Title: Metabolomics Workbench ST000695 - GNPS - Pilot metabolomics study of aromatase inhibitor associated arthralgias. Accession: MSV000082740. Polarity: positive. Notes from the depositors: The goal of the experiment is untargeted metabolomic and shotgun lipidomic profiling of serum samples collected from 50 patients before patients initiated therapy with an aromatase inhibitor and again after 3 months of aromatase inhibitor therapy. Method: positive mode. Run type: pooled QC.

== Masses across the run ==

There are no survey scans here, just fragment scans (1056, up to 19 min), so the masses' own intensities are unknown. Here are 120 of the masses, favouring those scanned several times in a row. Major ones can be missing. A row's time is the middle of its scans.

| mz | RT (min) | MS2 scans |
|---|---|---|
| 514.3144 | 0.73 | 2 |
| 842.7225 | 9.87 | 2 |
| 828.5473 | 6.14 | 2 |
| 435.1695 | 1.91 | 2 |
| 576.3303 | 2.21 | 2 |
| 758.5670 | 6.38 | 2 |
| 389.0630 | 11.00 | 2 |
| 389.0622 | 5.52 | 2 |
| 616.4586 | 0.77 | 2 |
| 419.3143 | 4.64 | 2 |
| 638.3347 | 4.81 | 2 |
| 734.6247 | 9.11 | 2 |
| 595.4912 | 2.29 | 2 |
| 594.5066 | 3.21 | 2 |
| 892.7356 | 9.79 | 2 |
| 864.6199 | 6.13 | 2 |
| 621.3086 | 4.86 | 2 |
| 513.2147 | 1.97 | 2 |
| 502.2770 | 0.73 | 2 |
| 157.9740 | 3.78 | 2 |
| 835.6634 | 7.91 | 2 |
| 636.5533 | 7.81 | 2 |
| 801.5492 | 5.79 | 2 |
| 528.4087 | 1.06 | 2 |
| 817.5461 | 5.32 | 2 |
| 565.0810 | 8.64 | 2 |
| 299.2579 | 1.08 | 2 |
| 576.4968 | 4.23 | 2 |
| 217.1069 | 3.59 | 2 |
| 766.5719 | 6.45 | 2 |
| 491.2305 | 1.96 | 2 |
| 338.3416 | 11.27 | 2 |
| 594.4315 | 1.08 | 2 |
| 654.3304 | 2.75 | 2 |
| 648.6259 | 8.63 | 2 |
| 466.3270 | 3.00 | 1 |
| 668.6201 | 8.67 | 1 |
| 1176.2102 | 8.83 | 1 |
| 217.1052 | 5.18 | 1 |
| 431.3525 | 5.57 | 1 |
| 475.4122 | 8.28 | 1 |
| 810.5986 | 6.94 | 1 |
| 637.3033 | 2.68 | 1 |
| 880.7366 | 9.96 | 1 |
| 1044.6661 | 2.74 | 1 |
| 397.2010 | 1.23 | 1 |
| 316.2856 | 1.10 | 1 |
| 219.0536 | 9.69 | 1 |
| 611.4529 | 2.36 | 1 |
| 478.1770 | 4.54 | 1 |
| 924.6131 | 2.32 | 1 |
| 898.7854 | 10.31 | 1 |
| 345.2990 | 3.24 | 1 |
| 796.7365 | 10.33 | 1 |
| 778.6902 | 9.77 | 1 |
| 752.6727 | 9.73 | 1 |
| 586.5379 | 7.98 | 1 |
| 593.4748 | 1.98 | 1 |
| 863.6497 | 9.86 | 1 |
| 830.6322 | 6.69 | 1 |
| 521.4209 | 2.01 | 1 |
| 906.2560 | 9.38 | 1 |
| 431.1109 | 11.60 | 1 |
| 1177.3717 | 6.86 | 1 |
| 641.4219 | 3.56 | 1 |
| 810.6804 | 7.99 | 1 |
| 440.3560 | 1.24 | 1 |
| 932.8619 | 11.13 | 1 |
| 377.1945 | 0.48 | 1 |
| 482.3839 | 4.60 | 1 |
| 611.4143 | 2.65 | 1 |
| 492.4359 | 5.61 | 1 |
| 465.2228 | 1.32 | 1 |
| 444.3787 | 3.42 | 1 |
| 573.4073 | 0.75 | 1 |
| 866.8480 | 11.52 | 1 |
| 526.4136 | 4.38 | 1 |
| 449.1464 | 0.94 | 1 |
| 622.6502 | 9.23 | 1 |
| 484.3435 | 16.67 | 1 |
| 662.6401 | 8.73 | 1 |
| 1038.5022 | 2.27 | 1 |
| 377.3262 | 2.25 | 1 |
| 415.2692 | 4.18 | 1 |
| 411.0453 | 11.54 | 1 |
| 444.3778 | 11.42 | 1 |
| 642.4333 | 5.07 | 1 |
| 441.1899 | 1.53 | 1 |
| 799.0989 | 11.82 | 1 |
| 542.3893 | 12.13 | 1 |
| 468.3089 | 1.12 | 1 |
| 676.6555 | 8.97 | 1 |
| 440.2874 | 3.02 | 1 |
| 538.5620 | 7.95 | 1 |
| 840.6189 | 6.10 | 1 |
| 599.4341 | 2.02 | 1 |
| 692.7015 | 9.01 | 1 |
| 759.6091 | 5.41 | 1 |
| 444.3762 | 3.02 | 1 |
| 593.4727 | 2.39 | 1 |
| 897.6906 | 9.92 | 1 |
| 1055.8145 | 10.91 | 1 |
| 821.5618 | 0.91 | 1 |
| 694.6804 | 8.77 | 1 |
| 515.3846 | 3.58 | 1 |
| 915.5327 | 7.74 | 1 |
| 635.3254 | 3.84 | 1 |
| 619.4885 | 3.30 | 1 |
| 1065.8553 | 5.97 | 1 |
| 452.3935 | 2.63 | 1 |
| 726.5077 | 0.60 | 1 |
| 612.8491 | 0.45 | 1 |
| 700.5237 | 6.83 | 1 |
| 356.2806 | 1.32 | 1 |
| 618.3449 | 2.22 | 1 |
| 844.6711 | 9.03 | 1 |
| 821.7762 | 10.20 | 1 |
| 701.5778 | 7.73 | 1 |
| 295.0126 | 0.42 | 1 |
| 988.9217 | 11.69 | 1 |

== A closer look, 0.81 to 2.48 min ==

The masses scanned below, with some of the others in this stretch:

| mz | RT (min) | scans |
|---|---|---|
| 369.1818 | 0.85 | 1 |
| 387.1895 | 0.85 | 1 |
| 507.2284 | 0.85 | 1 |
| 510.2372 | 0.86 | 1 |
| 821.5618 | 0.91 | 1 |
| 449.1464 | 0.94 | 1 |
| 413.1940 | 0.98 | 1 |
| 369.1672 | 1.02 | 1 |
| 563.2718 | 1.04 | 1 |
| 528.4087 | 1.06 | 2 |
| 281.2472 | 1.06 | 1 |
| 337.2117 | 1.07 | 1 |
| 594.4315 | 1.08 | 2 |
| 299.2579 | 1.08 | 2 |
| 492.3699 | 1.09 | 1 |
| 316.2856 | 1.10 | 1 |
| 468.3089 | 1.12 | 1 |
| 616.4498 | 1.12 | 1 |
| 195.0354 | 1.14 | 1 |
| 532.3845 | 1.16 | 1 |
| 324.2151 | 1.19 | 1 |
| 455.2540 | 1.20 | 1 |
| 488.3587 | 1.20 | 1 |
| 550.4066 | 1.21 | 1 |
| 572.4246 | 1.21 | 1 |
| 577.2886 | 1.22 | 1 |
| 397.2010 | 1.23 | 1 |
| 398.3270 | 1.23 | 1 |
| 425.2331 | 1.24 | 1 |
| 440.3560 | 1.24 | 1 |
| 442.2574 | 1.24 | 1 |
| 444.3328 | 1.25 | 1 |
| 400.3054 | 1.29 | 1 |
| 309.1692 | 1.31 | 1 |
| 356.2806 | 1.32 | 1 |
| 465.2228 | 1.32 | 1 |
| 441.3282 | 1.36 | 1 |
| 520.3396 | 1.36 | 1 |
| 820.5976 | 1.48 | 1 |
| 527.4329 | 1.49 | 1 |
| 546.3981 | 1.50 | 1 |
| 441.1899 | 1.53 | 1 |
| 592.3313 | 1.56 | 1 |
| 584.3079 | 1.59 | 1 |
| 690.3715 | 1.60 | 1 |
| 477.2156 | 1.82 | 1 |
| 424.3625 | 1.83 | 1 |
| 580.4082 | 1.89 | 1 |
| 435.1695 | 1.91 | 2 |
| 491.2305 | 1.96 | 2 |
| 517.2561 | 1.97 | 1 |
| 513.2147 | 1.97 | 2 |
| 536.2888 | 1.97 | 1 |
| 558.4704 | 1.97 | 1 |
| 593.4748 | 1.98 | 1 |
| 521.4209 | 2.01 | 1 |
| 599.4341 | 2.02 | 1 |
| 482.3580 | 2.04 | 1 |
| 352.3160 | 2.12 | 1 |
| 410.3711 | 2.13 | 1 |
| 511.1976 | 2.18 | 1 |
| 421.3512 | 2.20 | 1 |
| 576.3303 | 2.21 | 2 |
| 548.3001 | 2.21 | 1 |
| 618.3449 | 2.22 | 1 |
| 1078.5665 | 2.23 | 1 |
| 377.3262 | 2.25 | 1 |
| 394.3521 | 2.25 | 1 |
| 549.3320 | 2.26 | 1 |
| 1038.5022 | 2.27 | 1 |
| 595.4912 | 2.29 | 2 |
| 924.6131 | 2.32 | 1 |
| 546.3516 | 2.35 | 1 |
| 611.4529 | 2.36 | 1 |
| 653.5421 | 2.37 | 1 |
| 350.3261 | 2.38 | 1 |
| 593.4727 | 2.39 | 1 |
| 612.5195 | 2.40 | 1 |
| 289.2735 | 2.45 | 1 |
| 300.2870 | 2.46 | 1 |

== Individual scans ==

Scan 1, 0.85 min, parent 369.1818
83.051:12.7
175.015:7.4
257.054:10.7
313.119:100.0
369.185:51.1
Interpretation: Losses from the precursor: C4H8 to 313.119. Candidate ion formulas, none certain: C21H25N2O4+, score 0.13. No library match.

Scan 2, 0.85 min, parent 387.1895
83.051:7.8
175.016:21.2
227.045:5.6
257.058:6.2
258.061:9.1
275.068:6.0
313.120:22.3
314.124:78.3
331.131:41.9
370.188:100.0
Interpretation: Candidate ion formulas, none certain: C21H27N2O5+, score 0.51. The first would be C21H26N2O5 as [M+H]+. If C21H27N2O5+: fragments: 331.131 C17H19N2O5+, 313.120 C17H17N2O4+, 275.068 C13H11N2O5+, 257.058 C13H9N2O4+, 227.045 C12H7N2O3+. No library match.

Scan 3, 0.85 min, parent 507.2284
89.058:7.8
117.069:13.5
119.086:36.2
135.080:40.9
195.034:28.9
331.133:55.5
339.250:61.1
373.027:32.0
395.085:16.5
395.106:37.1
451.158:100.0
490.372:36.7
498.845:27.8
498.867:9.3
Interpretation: Fragments with one fitting formula: 119.086 C9H11+, 89.058 C4H9O2+. No formula scored well. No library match.

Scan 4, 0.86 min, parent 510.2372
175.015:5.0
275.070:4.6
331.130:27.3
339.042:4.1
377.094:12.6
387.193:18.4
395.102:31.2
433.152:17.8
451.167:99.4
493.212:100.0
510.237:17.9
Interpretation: Losses from the precursor: NH3 to 493.212, C3H9N to 451.167. No formula scored well. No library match.

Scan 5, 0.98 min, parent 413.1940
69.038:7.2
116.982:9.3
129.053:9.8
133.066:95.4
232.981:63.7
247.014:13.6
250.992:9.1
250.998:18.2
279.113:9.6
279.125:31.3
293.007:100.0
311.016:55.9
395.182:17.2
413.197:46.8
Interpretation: Losses from the precursor: H2O to 395.182. No formula scored well. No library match.

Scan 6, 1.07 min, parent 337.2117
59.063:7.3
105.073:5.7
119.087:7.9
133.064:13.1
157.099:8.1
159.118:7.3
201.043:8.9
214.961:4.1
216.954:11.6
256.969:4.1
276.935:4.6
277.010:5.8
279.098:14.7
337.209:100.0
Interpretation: Fragments with one fitting formula: 159.118 C12H15+, 119.087 C9H11+. No formula scored well. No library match.

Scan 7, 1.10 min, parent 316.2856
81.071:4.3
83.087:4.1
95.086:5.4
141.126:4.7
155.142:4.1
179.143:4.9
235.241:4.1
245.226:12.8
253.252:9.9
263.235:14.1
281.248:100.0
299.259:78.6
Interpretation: Tentative composition C18H38NO3+.
Peak assignments: 81.071: C6H9+; 95.086: C7H11+; 141.126: C9H17O+ (C9H21NO2 lost); 155.142: C10H19O+ (C8H19NO2 lost); 235.241: C17H31+; 245.226: C18H29+; 253.252: C17H33O+ (CH5NO2 lost); 263.235: C18H31O+ (2 H2O + NH3 lost); 281.248: C18H33O2+ (H2O + NH3 lost); 299.259: C18H35O3+ (NH3 lost)

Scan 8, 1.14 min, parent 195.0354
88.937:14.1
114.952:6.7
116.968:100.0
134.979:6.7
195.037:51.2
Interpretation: Reads as inorganic or metal-containing ion.

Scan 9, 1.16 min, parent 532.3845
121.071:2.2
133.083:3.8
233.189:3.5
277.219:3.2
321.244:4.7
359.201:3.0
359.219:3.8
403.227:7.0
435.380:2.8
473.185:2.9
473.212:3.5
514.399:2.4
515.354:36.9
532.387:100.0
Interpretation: Tentatively CC(C)(C)CC(C)(C)c1ccc(OCCOCCOCCOCCOCCOCCOCCO)cc1 (C28H50O8, [M+NH4]+). A better scan would help confirm this.
Candidates for C28H50O8 [M+NH4]+, with the chance of each: CC(C)(C)CC(C)(C)c1ccc(OCCOCCOCCOCCOCCOCCOCCO)cc1 (61%); CCCCCC(C)(C)c1ccc(OCCOCCOCCOCCOCCOCCOCCO)cc1 (4%); CCCCCCCCc1ccc(OCCOCCOCCOCCOCCOCCOCCO)cc1 (3%); not listed (32%)
Peak assignments: 233.189: C16H25O+; 515.354: C28H51O8+ (NH3 lost); 532.387: precursor

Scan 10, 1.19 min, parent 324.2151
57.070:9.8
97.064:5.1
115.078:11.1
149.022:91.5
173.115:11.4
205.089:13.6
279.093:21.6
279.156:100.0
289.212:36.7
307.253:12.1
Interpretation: The ion is C18H30NO4+. A better scan would help confirm this.

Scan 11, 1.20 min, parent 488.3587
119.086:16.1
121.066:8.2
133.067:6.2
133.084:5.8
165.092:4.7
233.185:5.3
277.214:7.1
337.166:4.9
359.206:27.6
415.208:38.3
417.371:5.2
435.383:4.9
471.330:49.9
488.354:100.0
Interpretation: Tentatively CC(C)(C)CC(C)(C)c1ccc(OCCOCCOCCOCCOCCOCCO)cc1 (C26H46O7, [M+NH4]+). A better scan would help confirm this.
Candidates for C26H46O7 [M+NH4]+, with the chance of each: CC(C)(C)CC(C)(C)c1ccc(OCCOCCOCCOCCOCCOCCO)cc1 (62%); not listed (38%)
Peak assignments: 119.086: C9H11+; 359.206: C18H31O7+ (C8H19N lost); 471.330: C26H47O7+ (NH3 lost); 488.354: precursor

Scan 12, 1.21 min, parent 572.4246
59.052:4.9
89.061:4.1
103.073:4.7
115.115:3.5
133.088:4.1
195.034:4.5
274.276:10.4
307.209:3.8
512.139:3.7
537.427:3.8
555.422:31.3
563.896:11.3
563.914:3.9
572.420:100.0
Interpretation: Fragments with one fitting formula: 89.061 C4H9O2+. No formula scored well. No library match.

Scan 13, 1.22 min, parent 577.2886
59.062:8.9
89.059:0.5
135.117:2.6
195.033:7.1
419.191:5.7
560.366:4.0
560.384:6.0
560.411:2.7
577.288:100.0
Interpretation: Fragments with one fitting formula: 135.117 C10H15+, 89.059 C4H9O2+. No formula scored well. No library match.

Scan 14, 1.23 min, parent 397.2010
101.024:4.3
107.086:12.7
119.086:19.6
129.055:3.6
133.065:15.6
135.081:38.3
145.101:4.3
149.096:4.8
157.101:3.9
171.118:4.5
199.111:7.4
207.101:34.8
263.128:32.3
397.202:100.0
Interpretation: Tentative composition C24H29O5+.
Candidates for C24H30O6 [M+H-H2O]+, with the chance of each: Dimethyldibenzylidene sorbitol, Cc1ccc(C2OC3COC(c4ccc(C)c(C)c4)OC3C(C(O)CO)O2)cc1C (10%); Cc1cc(C)cc(C2OC3COC(c4cc(C)cc(C)c4)OC3C(C(O)CO)O2)c1 (3%); not listed (87%)
Peak assignments: 101.024: C4H5O3+; 107.086: C8H11+; 119.086: C9H11+; 129.055: C6H9O3+; 133.065: C9H9O+; 135.081: C9H11O+; 145.101: C11H13+; 149.096: C10H13O+; 157.101: C12H13+; 171.118: C13H15+; 199.111: C14H15O+ (C10H14O4 lost); 207.101: C12H15O3+ (C12H14O2 lost); 263.128: C15H19O4+ (C9H10O lost); 397.202: precursor

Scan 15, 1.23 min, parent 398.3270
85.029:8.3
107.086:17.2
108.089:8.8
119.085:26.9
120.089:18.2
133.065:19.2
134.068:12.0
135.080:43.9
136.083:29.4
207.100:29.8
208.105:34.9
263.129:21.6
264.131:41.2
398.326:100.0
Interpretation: Tentative composition C23H44NO4+.
Peak assignments: 85.029: C4H5O2+; 107.086: C8H11+; 119.085: C9H11+; 133.065: C9H9O+; 135.080: C9H11O+; 207.100: C12H15O3+; 398.326: precursor

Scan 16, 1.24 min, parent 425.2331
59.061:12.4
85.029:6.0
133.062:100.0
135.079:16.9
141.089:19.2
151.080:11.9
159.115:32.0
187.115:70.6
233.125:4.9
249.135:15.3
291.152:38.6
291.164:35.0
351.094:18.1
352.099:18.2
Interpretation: Fragments with one fitting formula: 85.029 C4H5O2+, 59.061 C2H7N2+. No formula scored well. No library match.

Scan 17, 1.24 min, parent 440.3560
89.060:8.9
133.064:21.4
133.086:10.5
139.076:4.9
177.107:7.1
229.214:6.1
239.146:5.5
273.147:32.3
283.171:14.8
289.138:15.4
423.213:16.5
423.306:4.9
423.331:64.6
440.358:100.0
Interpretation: Likely formula C22H46O7 ([M+NH4]+, ion C22H50NO7+). Class: Organooxygen compounds. A better scan would help confirm this.
Candidates for C22H46O7 [M+NH4]+, with the chance of each: CCCCCCCCCCOCCOCCOCCOCCOCCOCCO (48%); CCCCCC(CCC)COCCOCCOCCOCCOCCOCCO (4%); CCCCCCCC(C)COCCOCCOCCOCCOCCOCCO (3%); CC(C)CCCCCCCOCCOCCOCCOCCOCCOCCO (3%); not listed (42%)
Peak assignments: 89.060: C4H9O2+; 133.064: C9H9O+; 133.086: C6H13O3+; 139.076: C8H11O2+; 423.331: C22H47O7+ (NH3 lost); 440.358: precursor

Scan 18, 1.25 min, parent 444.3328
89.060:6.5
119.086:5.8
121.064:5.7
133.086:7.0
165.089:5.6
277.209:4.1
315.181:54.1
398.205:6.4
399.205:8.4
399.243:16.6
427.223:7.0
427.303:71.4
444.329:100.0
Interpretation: [M+NH4]+ of C24H42O6, probably CC(C)(C)CC(C)(C)c1ccc(OCCOCCOCCOCCOCCO)cc1. Class: Benzene and substituted derivatives.
Candidates for C24H42O6 [M+NH4]+, with the chance of each: CC(C)(C)CC(C)(C)c1ccc(OCCOCCOCCOCCOCCO)cc1 (74%); not listed (26%)
Peak assignments: 119.086: C9H11+; 121.064: C8H9O+; 315.181: C16H27O6+ (piece *c1ccc(OCCOCCOCCOCCOCCO)cc1); 427.303: C24H43O6+ (NH3 lost); 444.329: precursor

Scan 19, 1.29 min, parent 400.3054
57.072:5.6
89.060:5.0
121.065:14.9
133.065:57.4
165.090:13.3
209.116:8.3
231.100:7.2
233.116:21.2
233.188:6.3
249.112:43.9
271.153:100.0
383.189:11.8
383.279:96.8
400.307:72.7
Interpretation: Tentatively Triton X-45(n=4), CC(C)(C)CC(C)(C)c1ccc(OCCOCCOCCOCCO)cc1 (C22H38O5, [M+NH4]+). Class: Benzene and substituted derivatives.
Candidates for C22H38O5 [M+NH4]+, with the chance of each: Triton X-45(n=4), CC(C)(C)CC(C)(C)c1ccc(OCCOCCOCCOCCO)cc1 (56%); CCCCCC(C)(C)c1ccc(OCCOCCOCCOCCO)cc1 (3%); not listed (41%)
Peak assignments: 121.065: C8H9O+; 133.065: C9H9O+; 165.090: C10H13O2+; 209.116: C12H17O3+; 271.153: C14H23O5+ (C8H19N lost); 383.279: C22H39O5+ (NH3 lost); 400.307: precursor

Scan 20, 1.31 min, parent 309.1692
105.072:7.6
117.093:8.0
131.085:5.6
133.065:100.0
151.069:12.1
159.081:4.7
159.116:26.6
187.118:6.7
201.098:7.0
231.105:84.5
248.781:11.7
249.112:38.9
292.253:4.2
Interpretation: Likely formula C17H24O5 ([M+H]+, ion C17H25O5+). A better scan would help confirm this.
Peak assignments: 131.085: C10H11+ (C7H14O5 lost); 133.065: C9H9O+ (C8H16O4 lost); 159.081: C11H11O+ (C6H14O4 lost); 159.116: C12H15+ (C5H10O5 lost); 249.112: C14H17O4+ (C3H8O lost)

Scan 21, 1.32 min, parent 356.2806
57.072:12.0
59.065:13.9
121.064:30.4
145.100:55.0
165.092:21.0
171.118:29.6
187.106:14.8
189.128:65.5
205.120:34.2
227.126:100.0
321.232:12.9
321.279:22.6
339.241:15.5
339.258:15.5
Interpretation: Candidate ion formulas, none certain: C20H38NO4+, score 0.30. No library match.

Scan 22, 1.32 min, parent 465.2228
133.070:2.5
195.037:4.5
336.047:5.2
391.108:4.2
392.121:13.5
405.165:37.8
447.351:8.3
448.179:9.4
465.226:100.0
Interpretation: Tentative composition C26H34NaO6+. This ion alone may not settle the call.

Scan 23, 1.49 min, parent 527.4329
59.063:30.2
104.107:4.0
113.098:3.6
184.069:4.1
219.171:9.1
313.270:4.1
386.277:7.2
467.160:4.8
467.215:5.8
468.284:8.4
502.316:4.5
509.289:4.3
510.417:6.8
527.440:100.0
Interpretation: Fragments with one fitting formula: 104.107 C5H14NO+. No formula scored well. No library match.

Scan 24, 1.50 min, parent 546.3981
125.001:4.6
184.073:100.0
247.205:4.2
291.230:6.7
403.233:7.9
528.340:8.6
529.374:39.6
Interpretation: Losses from the precursor: NH3 to 529.374. No formula scored well. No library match.

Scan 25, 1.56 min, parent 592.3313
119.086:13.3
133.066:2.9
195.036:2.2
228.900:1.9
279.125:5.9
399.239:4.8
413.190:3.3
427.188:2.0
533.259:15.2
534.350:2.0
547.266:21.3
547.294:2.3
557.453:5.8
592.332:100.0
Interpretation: Losses from the precursor: C3H9N to 533.259. Fragments with one fitting formula: 119.086 C9H11+. No formula scored well. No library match.

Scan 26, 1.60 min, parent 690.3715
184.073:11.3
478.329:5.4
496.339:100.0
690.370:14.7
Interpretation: Candidate ion formulas, none certain: C30H62NO12P2+, score 0.18. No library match.

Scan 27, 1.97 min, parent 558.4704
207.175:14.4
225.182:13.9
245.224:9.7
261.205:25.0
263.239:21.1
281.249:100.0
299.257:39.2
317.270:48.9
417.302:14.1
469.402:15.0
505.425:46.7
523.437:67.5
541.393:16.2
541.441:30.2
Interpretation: Tentative composition C32H64NO6+.
Peak assignments: 207.175: C14H23O+; 261.205: C14H29O4+; 263.239: C18H31O+; 281.249: C18H33O2+; 299.257: C18H35O3+; 317.270: C18H37O4+; 469.402: C32H53O2+; 505.425: C32H57O4+ (2 H2O + NH3 lost); 523.437: C32H59O5+ (H2O + NH3 lost)

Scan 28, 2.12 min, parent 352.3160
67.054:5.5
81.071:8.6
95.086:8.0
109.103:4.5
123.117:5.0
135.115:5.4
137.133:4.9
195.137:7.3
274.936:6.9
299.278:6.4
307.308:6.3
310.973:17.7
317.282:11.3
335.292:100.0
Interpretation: The ion is C22H42NO2+.
Peak assignments: 67.054: C5H7+; 81.071: C6H9+; 95.086: C7H11+; 123.117: C9H15+; 135.115: C10H15+; 137.133: C10H17+; 195.137: C12H19O2+ (C10H23N lost); 317.282: C22H37O+ (H2O + NH3 lost); 335.292: C22H39O2+ (NH3 lost)

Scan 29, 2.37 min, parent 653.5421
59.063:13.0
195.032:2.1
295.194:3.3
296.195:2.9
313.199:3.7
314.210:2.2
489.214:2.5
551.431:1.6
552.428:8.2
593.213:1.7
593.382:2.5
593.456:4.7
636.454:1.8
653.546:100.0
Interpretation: Tentative composition C38H73N2O6+. This ion alone may not settle the call.

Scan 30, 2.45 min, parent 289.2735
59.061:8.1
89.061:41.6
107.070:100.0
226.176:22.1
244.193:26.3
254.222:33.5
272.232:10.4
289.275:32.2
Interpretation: Likely formula C17H36O3 ([M+H]+, ion C17H37O3+).
Candidates for C17H36O3 [M+H]+, with the chance of each: 2-(2-tridecoxyethoxy)ethanol, CCCCCCCCCCCCCOCCOCCO (41%); 2-[2-(11-methyldodecoxy)ethoxy]ethanol, CC(C)CCCCCCCCCCOCCOCCO (5%); not listed (54%)
Peak assignments: 107.070: C4H11O3+ (C13H26 lost); 289.275: precursor

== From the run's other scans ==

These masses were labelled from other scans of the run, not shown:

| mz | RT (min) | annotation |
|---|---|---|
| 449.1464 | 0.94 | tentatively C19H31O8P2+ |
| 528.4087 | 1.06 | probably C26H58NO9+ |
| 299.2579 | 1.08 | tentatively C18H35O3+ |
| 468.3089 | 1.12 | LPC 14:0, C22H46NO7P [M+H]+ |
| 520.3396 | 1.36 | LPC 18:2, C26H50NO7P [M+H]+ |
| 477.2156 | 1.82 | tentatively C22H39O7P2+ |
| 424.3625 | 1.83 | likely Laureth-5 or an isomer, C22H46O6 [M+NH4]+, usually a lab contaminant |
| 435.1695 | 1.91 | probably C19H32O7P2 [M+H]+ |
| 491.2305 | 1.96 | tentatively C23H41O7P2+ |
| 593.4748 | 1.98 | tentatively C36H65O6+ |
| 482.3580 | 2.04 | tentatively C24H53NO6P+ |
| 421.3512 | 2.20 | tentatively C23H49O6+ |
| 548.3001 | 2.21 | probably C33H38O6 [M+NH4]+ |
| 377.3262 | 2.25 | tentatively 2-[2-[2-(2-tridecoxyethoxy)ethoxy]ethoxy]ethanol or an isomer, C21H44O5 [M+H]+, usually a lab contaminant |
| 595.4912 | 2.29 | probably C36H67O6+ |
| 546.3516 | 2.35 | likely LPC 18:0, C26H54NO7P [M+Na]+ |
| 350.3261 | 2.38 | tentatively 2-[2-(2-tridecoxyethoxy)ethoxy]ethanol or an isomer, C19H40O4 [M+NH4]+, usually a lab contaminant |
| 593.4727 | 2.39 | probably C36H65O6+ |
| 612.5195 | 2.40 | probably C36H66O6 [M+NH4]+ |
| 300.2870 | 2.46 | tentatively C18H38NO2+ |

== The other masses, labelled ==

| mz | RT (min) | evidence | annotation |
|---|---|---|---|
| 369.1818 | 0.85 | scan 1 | unknown |
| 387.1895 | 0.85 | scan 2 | unknown |
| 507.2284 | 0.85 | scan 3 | unknown |
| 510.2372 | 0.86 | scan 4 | unknown |
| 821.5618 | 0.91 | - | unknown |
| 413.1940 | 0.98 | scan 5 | unknown |
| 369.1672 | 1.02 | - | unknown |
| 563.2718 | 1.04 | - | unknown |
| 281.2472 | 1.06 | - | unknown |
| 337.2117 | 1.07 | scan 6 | unknown |
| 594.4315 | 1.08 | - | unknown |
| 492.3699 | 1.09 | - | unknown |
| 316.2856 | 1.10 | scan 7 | tentatively C18H38NO3+ |
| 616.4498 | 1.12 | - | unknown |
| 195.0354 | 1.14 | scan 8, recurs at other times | probably an inorganic or metal-containing ion (perhaps background, or a peak's tail) |
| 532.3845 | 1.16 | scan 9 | tentatively CC(C)(C)CC(C)(C)c1ccc(OCCOCCOCCOCCOCCOCCOCCO)cc1, C28H50O8 [M+NH4]+, usually a lab contaminant |
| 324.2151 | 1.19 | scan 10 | probably C18H30NO4+ |
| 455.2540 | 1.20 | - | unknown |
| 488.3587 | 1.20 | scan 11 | tentatively CC(C)(C)CC(C)(C)c1ccc(OCCOCCOCCOCCOCCOCCO)cc1, C26H46O7 [M+NH4]+, usually a lab contaminant |
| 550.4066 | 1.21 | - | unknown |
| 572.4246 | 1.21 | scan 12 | unknown |
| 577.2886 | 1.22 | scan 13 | unknown |
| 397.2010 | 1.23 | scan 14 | tentatively C24H29O5+ |
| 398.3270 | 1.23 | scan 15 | tentatively C23H44NO4+ |
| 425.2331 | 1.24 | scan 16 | unknown |
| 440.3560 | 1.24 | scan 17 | probably C22H46O7 [M+NH4]+ |
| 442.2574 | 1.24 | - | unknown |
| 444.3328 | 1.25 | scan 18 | likely CC(C)(C)CC(C)(C)c1ccc(OCCOCCOCCOCCOCCO)cc1, C24H42O6 [M+NH4]+, usually a lab contaminant |
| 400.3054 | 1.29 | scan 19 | tentatively Triton X-45(n=4), C22H38O5 [M+NH4]+, usually a lab contaminant |
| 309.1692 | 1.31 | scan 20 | probably C17H24O5 [M+H]+ |
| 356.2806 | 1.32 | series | probably a PEG-type polymer or detergent, in a series 44.026 Da apart in neutral mass |
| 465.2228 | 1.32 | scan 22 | tentatively C26H34NaO6+ |
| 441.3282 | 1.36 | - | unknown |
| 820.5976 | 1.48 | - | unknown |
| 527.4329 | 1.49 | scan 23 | unknown |
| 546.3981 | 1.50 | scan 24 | unknown |
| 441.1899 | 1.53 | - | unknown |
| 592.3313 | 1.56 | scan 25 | unknown |
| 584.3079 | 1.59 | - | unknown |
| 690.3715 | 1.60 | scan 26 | unknown |
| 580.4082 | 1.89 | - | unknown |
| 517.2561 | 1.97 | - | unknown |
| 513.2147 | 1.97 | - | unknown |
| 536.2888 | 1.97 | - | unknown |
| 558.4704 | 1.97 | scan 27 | tentatively C32H64NO6+ |
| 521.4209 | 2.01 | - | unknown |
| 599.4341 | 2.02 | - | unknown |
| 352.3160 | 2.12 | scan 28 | C22H42NO2+ |
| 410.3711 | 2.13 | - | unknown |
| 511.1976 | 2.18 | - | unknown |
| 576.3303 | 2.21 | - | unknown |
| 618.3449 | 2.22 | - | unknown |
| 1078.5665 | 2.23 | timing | probably [2M+NH4]+ of the molecule that gives 548.3001 (C33H38O6) |
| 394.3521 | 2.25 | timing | probably [M+NH4]+ of the molecule that gives 377.3262 (C21H44O5), usually a lab contaminant |
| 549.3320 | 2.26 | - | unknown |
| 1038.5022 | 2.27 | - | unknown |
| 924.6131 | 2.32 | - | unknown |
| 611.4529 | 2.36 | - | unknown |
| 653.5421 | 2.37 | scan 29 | tentatively C38H73N2O6+ |
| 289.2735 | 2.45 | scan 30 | probably C17H36O3 [M+H]+ |

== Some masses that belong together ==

- At 2.21 min, 2 masses probably come from one molecule, C33H38O6: 548.3001 [M+NH4]+ and 1078.5665 [2M+NH4]+.
- At 2.25 min, 2 masses probably come from one molecule, tentatively 2-[2-[2-(2-tridecoxyethoxy)ethoxy]ethoxy]ethanol or an isomer (C21H44O5), usually a lab contaminant: 377.3262 [M+H]+ and 394.3521 [M+NH4]+.